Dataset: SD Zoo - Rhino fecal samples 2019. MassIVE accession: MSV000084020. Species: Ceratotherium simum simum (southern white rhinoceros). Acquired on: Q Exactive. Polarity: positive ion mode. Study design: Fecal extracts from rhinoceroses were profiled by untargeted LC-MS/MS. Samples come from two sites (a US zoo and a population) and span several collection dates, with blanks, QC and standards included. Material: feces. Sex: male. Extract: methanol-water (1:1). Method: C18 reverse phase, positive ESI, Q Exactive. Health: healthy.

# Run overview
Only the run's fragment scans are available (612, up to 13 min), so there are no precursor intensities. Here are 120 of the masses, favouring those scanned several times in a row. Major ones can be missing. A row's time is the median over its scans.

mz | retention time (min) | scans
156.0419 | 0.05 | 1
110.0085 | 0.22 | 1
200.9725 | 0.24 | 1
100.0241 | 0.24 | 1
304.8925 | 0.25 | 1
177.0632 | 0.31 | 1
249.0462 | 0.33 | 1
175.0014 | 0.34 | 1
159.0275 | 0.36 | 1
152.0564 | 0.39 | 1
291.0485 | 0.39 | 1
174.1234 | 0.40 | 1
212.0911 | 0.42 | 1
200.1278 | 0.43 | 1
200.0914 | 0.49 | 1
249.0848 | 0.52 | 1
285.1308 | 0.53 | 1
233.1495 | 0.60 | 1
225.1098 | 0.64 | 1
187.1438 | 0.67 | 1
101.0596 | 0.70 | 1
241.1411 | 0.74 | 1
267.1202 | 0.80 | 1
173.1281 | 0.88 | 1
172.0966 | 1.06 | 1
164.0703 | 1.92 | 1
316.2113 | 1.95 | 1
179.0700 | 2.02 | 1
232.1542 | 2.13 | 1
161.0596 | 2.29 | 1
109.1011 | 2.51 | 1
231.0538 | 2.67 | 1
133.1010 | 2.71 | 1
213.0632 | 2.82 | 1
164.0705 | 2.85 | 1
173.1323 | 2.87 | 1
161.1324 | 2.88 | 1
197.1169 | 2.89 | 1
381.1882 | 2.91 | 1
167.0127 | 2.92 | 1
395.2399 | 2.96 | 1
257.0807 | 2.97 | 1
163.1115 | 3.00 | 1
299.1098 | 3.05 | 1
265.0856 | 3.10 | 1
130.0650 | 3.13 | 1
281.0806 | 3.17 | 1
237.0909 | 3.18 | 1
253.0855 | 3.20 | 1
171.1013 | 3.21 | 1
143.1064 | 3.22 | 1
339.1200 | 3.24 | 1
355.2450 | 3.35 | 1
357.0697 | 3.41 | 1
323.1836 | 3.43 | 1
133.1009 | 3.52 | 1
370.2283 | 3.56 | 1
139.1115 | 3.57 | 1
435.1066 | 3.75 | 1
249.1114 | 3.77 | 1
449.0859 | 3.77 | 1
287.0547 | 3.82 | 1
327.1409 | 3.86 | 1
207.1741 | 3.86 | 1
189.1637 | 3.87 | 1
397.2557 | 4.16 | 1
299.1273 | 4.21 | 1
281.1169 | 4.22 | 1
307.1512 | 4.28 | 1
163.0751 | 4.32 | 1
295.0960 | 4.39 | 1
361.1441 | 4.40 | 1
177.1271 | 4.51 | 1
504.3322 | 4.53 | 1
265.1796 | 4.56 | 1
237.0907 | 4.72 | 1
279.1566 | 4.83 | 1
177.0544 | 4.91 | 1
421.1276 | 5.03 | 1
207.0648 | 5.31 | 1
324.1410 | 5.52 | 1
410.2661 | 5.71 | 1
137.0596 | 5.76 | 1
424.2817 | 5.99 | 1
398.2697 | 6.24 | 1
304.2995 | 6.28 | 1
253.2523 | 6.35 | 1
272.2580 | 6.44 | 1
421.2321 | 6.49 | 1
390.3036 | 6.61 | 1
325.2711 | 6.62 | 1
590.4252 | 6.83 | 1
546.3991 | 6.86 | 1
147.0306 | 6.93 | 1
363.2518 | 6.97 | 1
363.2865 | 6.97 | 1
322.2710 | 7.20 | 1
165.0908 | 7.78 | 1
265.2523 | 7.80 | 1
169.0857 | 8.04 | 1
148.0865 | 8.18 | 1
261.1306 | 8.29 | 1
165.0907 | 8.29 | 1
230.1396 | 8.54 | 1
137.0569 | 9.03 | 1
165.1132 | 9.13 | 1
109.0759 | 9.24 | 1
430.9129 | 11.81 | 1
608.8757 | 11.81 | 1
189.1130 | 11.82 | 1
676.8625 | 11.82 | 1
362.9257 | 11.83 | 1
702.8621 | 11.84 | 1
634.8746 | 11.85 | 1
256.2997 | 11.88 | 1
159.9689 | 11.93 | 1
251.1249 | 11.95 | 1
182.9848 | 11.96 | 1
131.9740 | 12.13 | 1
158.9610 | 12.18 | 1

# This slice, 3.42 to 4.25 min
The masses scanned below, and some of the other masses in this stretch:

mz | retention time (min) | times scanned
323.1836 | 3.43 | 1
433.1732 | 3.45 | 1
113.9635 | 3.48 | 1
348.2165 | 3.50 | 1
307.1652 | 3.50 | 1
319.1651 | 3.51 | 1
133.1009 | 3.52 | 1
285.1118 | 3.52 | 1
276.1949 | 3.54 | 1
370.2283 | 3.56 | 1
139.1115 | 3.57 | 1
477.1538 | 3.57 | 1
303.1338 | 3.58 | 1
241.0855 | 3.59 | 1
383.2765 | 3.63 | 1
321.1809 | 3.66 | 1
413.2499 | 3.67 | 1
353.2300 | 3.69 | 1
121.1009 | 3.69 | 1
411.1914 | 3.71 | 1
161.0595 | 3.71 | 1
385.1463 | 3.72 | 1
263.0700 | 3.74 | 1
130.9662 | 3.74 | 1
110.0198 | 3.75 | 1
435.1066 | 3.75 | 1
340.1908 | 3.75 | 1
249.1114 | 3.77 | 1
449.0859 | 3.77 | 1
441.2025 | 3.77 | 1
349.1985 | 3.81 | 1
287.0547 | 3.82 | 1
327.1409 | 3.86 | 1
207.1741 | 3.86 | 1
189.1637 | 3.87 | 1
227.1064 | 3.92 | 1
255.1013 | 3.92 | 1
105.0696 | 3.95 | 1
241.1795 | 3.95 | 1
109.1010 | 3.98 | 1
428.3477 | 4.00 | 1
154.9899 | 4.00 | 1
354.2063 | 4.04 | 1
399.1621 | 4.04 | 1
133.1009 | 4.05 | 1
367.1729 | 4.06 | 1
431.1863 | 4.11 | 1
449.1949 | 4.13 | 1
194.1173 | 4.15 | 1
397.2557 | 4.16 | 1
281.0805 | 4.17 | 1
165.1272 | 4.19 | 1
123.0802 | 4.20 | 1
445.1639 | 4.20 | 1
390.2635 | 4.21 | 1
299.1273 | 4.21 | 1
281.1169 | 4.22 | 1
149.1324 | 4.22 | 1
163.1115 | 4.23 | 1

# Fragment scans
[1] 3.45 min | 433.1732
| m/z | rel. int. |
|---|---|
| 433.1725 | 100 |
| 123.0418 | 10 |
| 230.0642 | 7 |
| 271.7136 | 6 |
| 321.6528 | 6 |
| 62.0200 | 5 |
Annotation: Tentative composition C23H26N2NaO5+. This scan alone may not settle the call.

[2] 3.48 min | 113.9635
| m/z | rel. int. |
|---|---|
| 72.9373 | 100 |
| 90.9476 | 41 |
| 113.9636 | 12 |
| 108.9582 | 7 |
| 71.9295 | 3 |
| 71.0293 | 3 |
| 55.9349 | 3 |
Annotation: Likely iron adduct ion: FeC2H4NO+. Confidence 0.97.

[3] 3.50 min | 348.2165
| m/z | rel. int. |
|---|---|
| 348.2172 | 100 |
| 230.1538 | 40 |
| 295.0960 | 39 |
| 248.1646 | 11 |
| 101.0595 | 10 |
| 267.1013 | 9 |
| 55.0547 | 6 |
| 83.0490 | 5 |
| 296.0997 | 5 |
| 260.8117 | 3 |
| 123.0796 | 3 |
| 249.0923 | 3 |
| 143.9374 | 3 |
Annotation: Tentative composition C20H30NO4+. This scan alone may not settle the call. Confidence 0.87.
Peaks:
- m/z 55.0547 C4H7+
- m/z 83.0490 C5H7O+
- m/z 101.0595 C5H9O2+
- m/z 123.0796 C8H11O+
- m/z 230.1538 C15H20NO+
- m/z 248.1646 C15H22NO2+
- m/z 348.2172 C20H30NO4+ (precursor)
Possible structures for C20H30NO4 [M]+ (probability):
- O=C(O)CCCCCCCC=Cc1cccc[n+]1CCCCC(=O)O (in silico), p=0.11
- O=C(O)CCCCCCCC=Cc1ccc[n+](CCCCC(=O)O)c1 (in silico), p=0.03
- none of these, p=0.86

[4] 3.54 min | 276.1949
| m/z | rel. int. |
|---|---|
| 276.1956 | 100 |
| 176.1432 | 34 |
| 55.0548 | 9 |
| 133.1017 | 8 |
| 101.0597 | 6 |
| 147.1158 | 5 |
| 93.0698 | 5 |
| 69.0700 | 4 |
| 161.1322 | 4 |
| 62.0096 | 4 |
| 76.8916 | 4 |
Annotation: Tentative composition C17H26NO2+. This scan alone may not settle the call. Confidence 0.77.
Peaks:
- m/z 55.0548 C4H7+
- m/z 69.0700 C5H9+
- m/z 93.0698 C7H9+
- m/z 101.0597 C5H9O2+
- m/z 133.1017 C10H13+
- m/z 147.1158 C11H15+
- m/z 161.1322 C12H17+
- m/z 176.1432 C12H18N+
- m/z 276.1956 C17H26NO2+ (precursor)

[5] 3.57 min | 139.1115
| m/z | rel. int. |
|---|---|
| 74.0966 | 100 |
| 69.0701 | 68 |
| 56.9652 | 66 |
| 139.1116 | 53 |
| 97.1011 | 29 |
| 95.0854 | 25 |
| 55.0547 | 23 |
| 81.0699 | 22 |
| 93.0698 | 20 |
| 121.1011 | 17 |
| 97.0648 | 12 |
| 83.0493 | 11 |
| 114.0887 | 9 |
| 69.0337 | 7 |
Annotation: Ion formula C9H15O+; adduct and structure open. Confidence 1.00.
Peaks:
- m/z 55.0547 C4H7+ loss of C5H8O
- m/z 69.0337 C4H5O+ loss of C5H10
- m/z 69.0701 C5H9+ loss of C4H6O
- m/z 81.0699 C6H9+ loss of C3H6O
- m/z 83.0493 C5H7O+ loss of C4H8
- m/z 93.0698 C7H9+ loss of C2H6O
- m/z 95.0854 C7H11+ loss of C2H4O
- m/z 97.0648 C6H9O+ loss of C3H6
- m/z 97.1011 C7H13+ loss of C2H2O
- m/z 121.1011 C9H13+ loss of H2O
- m/z 139.1116 C9H15O+ (precursor)
Possible structures (probability):
- Trans,cis-2,6-Nonadienal, CCC=CCCC=CC=O as [M+H]+, p=0.10
- 4-Hydroxynonenal, CCCCCC(O)C=CC=O as [M+H-H2O]+, p=0.05
- 2-prop-2-enylcyclohexan-1-one, C=CCC1CCCCC1=O as [M+H]+, p=0.03
- none of these, p=0.82

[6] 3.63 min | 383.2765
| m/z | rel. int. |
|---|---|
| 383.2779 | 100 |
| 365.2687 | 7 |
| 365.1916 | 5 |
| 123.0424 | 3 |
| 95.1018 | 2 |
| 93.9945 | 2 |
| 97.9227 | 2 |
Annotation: Tentative composition C20H40NaO5+. This scan alone may not settle the call.

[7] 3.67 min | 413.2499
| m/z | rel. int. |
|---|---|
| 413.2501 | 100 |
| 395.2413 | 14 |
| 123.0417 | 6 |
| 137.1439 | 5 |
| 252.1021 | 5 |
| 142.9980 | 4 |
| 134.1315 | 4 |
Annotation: Tentative composition C20H38NaO7+. This ion alone may not settle the call. Confidence 0.76.
Peaks:
- m/z 123.0417 C5H8NaO2+
- m/z 142.9980 C5H3O5+
- m/z 395.2413 C20H36NaO6+ loss of H2O
- m/z 413.2501 C20H38NaO7+ (precursor)

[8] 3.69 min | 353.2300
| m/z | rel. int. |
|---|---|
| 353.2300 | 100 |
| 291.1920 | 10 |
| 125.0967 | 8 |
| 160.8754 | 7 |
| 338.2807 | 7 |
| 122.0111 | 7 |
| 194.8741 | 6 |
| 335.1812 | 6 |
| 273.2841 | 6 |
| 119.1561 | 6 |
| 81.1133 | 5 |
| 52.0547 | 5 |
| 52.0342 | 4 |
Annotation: Tentative composition C18H34NaO5+. This scan alone may not settle the call.

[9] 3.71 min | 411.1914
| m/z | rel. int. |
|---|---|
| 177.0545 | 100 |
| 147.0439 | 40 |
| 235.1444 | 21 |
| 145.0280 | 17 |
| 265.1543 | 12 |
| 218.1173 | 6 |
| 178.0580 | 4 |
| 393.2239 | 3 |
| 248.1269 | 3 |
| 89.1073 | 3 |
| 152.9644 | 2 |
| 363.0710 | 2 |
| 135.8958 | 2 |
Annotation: Likely COc1cc(C=CC(=O)NCCCCNC(=O)C=Cc2ccc(O)cc2)ccc1O (C23H26N2O5, [M+H]+). Confidence 0.72. Class: Cinnamic acids and derivatives.
Peaks:
- m/z 145.0280 C9H5O2+
- m/z 147.0439 C9H7O2+ coumaroyl acylium
- m/z 177.0545 C10H9O3+ feruloyl acylium
- m/z 218.1173 C13H16NO2+ (piece *CCCCNC(=O)C=Cc1ccc(O)cc1)
- m/z 235.1444 C13H19N2O2+ (piece *NCCCCNC(=O)C=Cc1ccc(O)cc1)
- m/z 265.1543 C14H21N2O3+
Possible structures for C23H26N2O5 [M+H]+ (probability):
- COc1cc(C=CC(=O)NCCCCNC(=O)C=Cc2ccc(O)cc2)ccc1O, p=0.72
- Coumaroyl feruloylputrescine, COc1cc(C=CC(=O)N(CCCCN)C(=O)C=Cc2ccc(O)cc2)ccc1O, p=0.04
- none of these, p=0.24

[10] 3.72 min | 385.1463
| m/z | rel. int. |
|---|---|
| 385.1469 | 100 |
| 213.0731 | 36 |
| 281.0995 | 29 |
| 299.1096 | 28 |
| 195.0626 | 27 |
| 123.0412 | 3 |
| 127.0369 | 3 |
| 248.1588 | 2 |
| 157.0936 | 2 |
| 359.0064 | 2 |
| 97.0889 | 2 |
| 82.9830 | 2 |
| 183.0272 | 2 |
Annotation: Likely CC(O)CC(=O)OC(C)CC(=O)OC(C)CC(=O)OC(C)CC(=O)O (C16H26O9, [M+Na]+). Confidence 0.78. Class: Carboxylic acids and derivatives.
Peaks:
- m/z 123.0412 C5H8NaO2+
- m/z 127.0369 C4H8NaO3+
- m/z 183.0272 C6H8NaO5+
- m/z 195.0626 C8H12NaO4+
- m/z 213.0731 C8H14NaO5+
- m/z 281.0995 C12H18NaO6+
- m/z 299.1096 C12H20NaO7+ loss of C4H6O2
- m/z 385.1469 C16H26NaO9+ (precursor)
Possible structures for C16H26O9 [M+Na]+ (probability):
- CC(O)CC(=O)OC(C)CC(=O)OC(C)CC(=O)OC(C)CC(=O)O, p=0.78
- none of these, p=0.22

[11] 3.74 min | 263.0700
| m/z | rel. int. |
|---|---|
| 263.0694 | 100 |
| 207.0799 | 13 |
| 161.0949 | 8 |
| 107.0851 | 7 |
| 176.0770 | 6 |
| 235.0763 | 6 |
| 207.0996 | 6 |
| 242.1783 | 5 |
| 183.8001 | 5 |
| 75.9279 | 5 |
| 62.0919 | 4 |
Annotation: Tentative composition C17H11O3+.

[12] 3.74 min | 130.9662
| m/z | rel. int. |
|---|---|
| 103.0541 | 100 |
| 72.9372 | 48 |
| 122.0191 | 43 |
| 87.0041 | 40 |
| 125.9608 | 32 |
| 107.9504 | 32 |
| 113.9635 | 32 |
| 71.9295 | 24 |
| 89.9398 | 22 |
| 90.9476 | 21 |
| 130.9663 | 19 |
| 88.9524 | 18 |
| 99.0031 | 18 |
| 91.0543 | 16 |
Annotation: Likely iron adduct ion: FeC2H5NO2+. Confidence 0.97.

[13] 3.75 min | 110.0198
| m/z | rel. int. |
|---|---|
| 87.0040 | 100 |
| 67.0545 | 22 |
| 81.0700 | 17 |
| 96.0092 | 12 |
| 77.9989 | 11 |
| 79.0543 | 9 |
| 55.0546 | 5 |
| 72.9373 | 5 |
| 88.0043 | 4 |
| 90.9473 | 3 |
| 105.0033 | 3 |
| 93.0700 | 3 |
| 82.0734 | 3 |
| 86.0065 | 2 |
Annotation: Likely inorganic or metal-containing ion. This scan alone may not settle the call. Confidence 0.90.

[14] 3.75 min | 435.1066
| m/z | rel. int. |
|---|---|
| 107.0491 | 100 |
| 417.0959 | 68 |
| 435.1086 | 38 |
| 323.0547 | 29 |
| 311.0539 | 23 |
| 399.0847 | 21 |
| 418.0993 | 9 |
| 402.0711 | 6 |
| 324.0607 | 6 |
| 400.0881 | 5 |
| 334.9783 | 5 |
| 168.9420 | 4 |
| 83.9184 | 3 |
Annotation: Likely formula C24H18O8 ([M+H]+, ion C24H19O8+). Confidence 0.78.
Peaks:
- m/z 107.0491 C7H7O+
- m/z 311.0539 C17H11O6+
- m/z 323.0547 C18H11O6+
- m/z 417.0959 C24H17O7+ loss of H2O
- m/z 435.1086 C24H19O8+ (precursor)

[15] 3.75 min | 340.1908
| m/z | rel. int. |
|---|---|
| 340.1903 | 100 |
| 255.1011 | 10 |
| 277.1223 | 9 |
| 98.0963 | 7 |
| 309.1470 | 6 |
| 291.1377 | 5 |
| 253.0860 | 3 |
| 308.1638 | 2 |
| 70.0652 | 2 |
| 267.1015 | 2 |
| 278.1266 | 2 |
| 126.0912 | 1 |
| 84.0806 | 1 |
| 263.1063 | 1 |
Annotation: Neutral losses: CH4O to 308.1638. Formula candidates: C21H26NO3+, score 0.61. If C21H26NO3+: assigned product ions: 308.1638 C20H22NO2+, 291.1377 C20H19O2+, 277.1223 C19H17O2+, 267.1015 C17H15O3+, 263.1063 C18H15O2+, 255.1011 C16H15O3+, 253.0860 C16H13O3+, 126.0912 C7H12NO+, 98.0963 C6H12N+, 84.0806 C5H10N+, 70.0652 C4H8N+.

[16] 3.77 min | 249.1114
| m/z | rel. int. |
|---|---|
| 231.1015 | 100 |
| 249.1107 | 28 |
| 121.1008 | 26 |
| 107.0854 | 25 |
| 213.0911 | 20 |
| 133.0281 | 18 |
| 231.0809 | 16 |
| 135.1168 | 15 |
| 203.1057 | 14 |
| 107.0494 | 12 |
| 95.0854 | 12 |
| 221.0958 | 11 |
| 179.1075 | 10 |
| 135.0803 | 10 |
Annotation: Tentative composition C14H17O4+. Confidence 0.82.
Peaks:
- m/z 95.0854 C7H11+
- m/z 107.0494 C7H7O+
- m/z 107.0854 C8H11+
- m/z 121.1008 C9H13+
- m/z 133.0281 C8H5O2+
- m/z 135.0803 C9H11O+
- m/z 135.1168 C10H15+
- m/z 179.1075 C11H15O2+ loss of C3H2O2
- m/z 203.1057 C13H15O2+ loss of CH2O2
- m/z 213.0911 C14H13O2+ loss of 2 H2O
- m/z 231.1015 C14H15O3+ loss of H2O
- m/z 249.1107 C14H17O4+ (precursor)

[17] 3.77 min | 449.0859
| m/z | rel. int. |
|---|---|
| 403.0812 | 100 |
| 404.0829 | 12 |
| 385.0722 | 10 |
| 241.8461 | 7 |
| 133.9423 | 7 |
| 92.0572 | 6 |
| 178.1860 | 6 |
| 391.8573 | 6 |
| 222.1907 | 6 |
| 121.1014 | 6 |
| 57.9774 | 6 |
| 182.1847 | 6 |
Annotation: Tentative composition C24H17O9+. This scan alone may not settle the call. Confidence 0.73.
Peaks:
- m/z 403.0812 C23H15O7+ loss of CH2O2

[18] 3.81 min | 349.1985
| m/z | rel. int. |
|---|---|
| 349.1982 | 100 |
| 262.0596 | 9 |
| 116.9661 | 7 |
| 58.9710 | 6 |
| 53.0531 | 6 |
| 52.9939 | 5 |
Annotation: Tentative composition C18H30NaO5+. This ion alone may not settle the call.

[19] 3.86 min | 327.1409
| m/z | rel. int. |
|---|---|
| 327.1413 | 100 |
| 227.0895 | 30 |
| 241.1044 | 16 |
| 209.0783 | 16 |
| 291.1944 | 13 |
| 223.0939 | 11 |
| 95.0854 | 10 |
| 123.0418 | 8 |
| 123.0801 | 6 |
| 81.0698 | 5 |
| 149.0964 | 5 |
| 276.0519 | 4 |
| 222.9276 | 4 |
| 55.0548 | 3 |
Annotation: Likely formula C14H24O7 ([M+Na]+, ion C14H24NaO7+). This scan alone may not settle the call. Confidence 0.92.
Peaks:
- m/z 55.0548 C4H7+
- m/z 81.0698 C6H9+
- m/z 95.0854 C7H11+
- m/z 123.0418 C5H8NaO2+
- m/z 123.0801 C8H11O+
- m/z 149.0964 C10H13O+
- m/z 209.0783 C9H14NaO4+
- m/z 223.0939 C10H16NaO4+
- m/z 227.0895 C9H16NaO5+
- m/z 241.1044 C10H18NaO5+ loss of C4H6O2
- m/z 327.1413 C14H24NaO7+ (precursor)

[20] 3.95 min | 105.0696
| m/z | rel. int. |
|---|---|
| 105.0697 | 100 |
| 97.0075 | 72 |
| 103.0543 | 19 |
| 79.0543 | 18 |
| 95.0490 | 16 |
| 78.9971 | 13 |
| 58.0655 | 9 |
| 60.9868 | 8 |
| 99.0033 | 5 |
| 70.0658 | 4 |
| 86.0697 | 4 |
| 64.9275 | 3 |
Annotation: Ion formula C8H9+; adduct and structure open.

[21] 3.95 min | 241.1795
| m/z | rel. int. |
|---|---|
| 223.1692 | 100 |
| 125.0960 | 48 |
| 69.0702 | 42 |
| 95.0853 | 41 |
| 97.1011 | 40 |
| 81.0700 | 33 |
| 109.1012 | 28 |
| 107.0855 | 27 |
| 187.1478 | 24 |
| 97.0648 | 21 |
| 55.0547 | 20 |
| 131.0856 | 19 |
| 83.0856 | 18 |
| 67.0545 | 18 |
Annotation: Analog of FA 18:2;O; mass difference -56.0626, -C4H8. So [M+H]+ of C14H24O3. The link is tentative.
Peaks:
- m/z 55.0547 C4H7+
- m/z 67.0545 C5H7+
- m/z 69.0702 C5H9+
- m/z 81.0700 C6H9+
- m/z 83.0856 C6H11+
- m/z 95.0853 C7H11+
- m/z 97.0648 C6H9O+
- m/z 97.1011 C7H13+
- m/z 107.0855 C8H11+
- m/z 109.1012 C8H13+
- m/z 125.0960 C8H13O+
- m/z 131.0856 C10H11+
- m/z 187.1478 C14H19+ loss of 3 H2O
- m/z 223.1692 C14H23O2+ loss of H2O

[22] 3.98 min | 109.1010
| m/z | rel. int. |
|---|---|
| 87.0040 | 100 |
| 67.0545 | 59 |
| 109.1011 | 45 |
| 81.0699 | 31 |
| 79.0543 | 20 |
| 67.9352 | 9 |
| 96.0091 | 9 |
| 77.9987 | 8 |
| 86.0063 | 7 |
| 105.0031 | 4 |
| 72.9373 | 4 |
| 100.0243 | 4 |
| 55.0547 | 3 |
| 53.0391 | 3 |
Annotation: Ion formula C8H13+; adduct and structure open. Possibly formed in the source. Confidence 1.00.
Peaks:
- m/z 67.0545 C5H7+ loss of C3H6
- m/z 79.0543 C6H7+ loss of C2H6
- m/z 81.0699 C6H9+ loss of C2H4
- m/z 109.1011 C8H13+ (precursor)

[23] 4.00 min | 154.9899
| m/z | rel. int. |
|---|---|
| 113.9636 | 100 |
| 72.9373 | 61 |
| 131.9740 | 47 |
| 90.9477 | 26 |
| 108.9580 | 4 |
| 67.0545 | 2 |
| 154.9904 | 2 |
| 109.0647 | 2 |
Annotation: Likely inorganic or metal-containing ion. Confidence 0.80.

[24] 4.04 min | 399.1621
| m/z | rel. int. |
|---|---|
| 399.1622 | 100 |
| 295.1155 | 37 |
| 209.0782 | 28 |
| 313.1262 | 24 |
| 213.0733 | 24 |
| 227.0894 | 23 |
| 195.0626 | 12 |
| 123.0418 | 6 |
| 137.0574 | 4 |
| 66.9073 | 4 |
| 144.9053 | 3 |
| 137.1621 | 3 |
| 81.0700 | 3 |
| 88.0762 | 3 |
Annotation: Likely formula C17H28O9 ([M+Na]+, ion C17H28NaO9+). Confidence 0.97.
Peaks:
- m/z 81.0700 C6H9+
- m/z 123.0418 C5H8NaO2+
- m/z 137.0574 C6H10NaO2+
- m/z 195.0626 C8H12NaO4+
- m/z 209.0782 C9H14NaO4+
- m/z 213.0733 C8H14NaO5+
- m/z 227.0894 C9H16NaO5+
- m/z 295.1155 C13H20NaO6+
- m/z 313.1262 C13H22NaO7+ loss of C4H6O2
- m/z 399.1622 C17H28NaO9+ (precursor)
Possible structures for C17H28O9 [M+Na]+ (probability):
- COC(=O)CC(C)OC(=O)CC(C)OC(=O)CC(C)OC(=O)CC(C)O (in silico), p=0.20
- none of these, p=0.80

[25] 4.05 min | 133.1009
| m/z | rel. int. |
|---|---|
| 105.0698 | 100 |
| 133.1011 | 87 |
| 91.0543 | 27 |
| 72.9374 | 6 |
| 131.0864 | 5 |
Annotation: Ion formula C10H13+; adduct and structure open. Possibly formed in the source. Confidence 1.00.
Peaks:
- m/z 91.0543 C7H7+ loss of C3H6
- m/z 105.0698 C8H9+ loss of C2H4
- m/z 133.1011 C10H13+ (precursor)

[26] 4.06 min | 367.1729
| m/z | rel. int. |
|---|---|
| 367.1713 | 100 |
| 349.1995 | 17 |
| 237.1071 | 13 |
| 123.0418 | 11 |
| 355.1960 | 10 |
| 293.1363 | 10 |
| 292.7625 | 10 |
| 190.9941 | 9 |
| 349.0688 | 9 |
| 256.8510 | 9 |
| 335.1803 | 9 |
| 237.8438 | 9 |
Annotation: Tentative composition C17H28NaO7+. This scan alone may not settle the call.

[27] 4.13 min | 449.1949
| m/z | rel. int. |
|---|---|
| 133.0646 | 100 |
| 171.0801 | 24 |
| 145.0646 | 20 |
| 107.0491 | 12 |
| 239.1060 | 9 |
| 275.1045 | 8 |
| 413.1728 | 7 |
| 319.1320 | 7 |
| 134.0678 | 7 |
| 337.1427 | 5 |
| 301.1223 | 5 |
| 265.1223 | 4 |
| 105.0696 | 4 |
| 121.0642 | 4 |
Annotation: Likely formula C27H28O6 ([M+H]+, ion C27H29O6+). Confidence 0.90.
Peaks:
- m/z 107.0491 C7H7O+
- m/z 133.0646 C9H9O+
- m/z 145.0646 C10H9O+
- m/z 171.0801 C12H11O+
- m/z 239.1060 C16H15O2+
- m/z 265.1223 C18H17O2+
- m/z 301.1223 C21H17O2+
- m/z 319.1320 C21H19O3+
- m/z 337.1427 C21H21O4+

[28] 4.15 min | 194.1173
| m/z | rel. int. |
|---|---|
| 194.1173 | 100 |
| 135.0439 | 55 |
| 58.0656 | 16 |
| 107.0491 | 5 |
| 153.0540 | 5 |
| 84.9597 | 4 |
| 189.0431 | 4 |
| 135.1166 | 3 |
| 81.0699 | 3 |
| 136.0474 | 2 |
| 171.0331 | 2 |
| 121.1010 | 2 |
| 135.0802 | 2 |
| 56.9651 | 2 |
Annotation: Ion formula C11H16NO2+; adduct and structure open. Confidence 1.00.
Peaks:
- m/z 58.0656 C3H8N+
- m/z 81.0699 C6H9+
- m/z 107.0491 C7H7O+ loss of C4H9NO
- m/z 135.0439 C8H7O2+ loss of C3H9N
- m/z 135.1166 C10H15+ loss of CHNO2
- m/z 194.1173 C11H16NO2+ (precursor)

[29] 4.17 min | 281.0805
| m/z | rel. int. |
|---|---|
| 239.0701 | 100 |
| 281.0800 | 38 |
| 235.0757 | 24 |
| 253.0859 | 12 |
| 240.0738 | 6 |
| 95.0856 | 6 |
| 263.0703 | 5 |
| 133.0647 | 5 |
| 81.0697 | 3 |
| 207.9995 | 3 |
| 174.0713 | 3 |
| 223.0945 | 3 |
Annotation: Tentative composition C17H13O4+. Confidence 0.74.
Peaks:
- m/z 133.0647 C9H9O+
- m/z 235.0757 C16H11O2+ loss of CH2O2
- m/z 239.0701 C15H11O3+ loss of C2H2O
- m/z 253.0859 C16H13O3+ loss of CO
- m/z 263.0703 C17H11O3+ loss of H2O
- m/z 281.0800 C17H13O4+ (precursor)

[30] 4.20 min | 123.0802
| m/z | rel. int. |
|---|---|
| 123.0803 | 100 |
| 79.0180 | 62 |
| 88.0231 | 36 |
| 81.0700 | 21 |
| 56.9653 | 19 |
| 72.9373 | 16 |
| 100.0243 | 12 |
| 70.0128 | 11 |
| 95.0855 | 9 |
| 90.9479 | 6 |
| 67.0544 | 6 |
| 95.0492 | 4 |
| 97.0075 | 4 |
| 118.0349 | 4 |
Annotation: Likely formula C8H10O ([M+H]+, ion C8H11O+).

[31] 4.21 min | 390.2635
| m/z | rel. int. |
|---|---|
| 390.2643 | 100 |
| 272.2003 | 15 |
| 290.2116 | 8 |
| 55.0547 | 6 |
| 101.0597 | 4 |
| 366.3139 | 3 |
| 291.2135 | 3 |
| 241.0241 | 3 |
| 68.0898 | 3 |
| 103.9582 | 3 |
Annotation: Ion formula C23H36NO4+; adduct and structure open. This scan alone may not settle the call. Confidence 0.95.
Peaks:
- m/z 55.0547 C4H7+
- m/z 101.0597 C5H9O2+
- m/z 272.2003 C18H26NO+
- m/z 290.2116 C18H28NO2+
- m/z 390.2643 C23H36NO4+ (precursor)

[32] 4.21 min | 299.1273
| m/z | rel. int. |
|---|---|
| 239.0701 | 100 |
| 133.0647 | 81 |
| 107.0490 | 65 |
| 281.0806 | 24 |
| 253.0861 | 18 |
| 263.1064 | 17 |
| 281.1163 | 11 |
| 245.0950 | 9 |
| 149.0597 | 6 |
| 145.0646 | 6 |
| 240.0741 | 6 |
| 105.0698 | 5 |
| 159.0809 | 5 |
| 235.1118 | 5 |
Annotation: Likely Enterolactone, O=C1OCC(Cc2cccc(O)c2)C1Cc1cccc(O)c1 (C18H18O4, [M+H]+). Confidence 0.84.
Peaks:
- m/z 105.0698 C8H9+
- m/z 107.0490 C7H7O+ (piece *Cc1cccc(O)c1)
- m/z 133.0647 C9H9O+
- m/z 145.0646 C10H9O+
- m/z 149.0597 C9H9O2+
- m/z 159.0809 C11H11O+
- m/z 235.1118 C17H15O+ loss of CH2O2 + H2O
- m/z 239.0701 C15H11O3+ loss of C3H8O
- m/z 245.0950 C18H13O+ loss of 3 H2O
- m/z 253.0861 C16H13O3+ loss of C2H6O
- m/z 263.1064 C18H15O2+ loss of 2 H2O
- m/z 281.1163 C18H17O3+ loss of H2O
Possible structures for C18H18O4 [M+H]+ (probability):
- Enterolactone, O=C1OCC(Cc2cccc(O)c2)C1Cc1cccc(O)c1, p=0.84
- none of these, p=0.16

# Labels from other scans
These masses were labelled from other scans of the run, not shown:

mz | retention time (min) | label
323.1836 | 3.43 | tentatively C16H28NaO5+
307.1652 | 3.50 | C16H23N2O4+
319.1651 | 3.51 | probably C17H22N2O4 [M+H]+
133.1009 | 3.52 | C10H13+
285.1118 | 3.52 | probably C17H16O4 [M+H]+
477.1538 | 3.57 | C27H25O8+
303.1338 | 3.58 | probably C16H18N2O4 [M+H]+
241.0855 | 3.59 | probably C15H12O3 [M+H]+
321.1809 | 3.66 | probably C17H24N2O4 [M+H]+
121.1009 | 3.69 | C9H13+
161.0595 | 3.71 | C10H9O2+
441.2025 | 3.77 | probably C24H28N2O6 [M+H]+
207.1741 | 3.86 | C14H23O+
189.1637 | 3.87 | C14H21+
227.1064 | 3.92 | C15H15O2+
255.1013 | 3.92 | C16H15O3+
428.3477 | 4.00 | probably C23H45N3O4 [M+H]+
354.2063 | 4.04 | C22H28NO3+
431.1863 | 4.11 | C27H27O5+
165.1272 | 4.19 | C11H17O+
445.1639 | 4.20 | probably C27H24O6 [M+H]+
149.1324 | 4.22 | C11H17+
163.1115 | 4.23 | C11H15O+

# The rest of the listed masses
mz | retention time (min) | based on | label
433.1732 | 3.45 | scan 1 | tentatively C23H26N2NaO5+
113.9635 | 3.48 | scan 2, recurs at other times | probably an iron adduct ion (perhaps background, or a peak's tail)
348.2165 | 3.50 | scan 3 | tentatively C20H30NO4+
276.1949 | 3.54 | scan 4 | tentatively C17H26NO2+
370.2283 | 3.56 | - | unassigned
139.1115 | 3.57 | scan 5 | C9H15O+
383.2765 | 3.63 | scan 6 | tentatively C20H40NaO5+
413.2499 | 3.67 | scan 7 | tentatively C20H38NaO7+
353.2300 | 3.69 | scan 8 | tentatively C18H34NaO5+
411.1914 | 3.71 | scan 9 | likely COc1cc(C=CC(=O)NCCCCNC(=O)C=Cc2ccc(O)cc2)ccc1O, C23H26N2O5 [M+H]+
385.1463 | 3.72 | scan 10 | likely CC(O)CC(=O)OC(C)CC(=O)OC(C)CC(=O)OC(C)CC(=O)O, C16H26O9 [M+Na]+
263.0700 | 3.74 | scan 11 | tentatively C17H11O3+
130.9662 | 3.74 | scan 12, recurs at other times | probably an iron adduct ion (perhaps background, or a peak's tail)
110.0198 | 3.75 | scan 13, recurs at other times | probably an inorganic or metal-containing ion (perhaps background, or a peak's tail)
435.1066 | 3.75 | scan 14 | probably C24H18O8 [M+H]+
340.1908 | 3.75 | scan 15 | unassigned
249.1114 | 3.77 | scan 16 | tentatively C14H17O4+
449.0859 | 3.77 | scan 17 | tentatively C24H17O9+
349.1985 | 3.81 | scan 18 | tentatively C18H30NaO5+
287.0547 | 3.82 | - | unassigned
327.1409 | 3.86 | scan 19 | probably C14H24O7 [M+Na]+
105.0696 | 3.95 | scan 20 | probably C8H9+
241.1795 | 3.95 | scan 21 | probably C14H24O3 [M+H]+
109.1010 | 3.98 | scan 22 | C8H13+
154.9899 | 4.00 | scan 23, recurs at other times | probably an inorganic or metal-containing ion (perhaps background, or a peak's tail)
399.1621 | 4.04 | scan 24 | probably C17H28O9 [M+Na]+
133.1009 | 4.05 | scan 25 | C10H13+
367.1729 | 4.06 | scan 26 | tentatively C17H28NaO7+
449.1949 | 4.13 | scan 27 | probably C27H28O6 [M+H]+
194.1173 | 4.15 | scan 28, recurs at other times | C11H16NO2+ (perhaps background, or a peak's tail)
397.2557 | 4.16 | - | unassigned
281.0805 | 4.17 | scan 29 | tentatively C17H13O4+
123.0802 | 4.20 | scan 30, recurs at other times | probably C8H10O [M+H]+ (perhaps background, or a peak's tail)
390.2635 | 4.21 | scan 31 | probably C23H36NO4+
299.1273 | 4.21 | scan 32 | likely Enterolactone, C18H18O4 [M+H]+
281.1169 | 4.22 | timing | probably [M+H-H2O]+ of the molecule that gives 299.1273 (likely Enterolactone)

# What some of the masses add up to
- At 4.21 min, 2 masses probably come from one molecule, likely Enterolactone (C18H18O4): 299.1273 [M+H]+ and 281.1169 [M+H-H2O]+.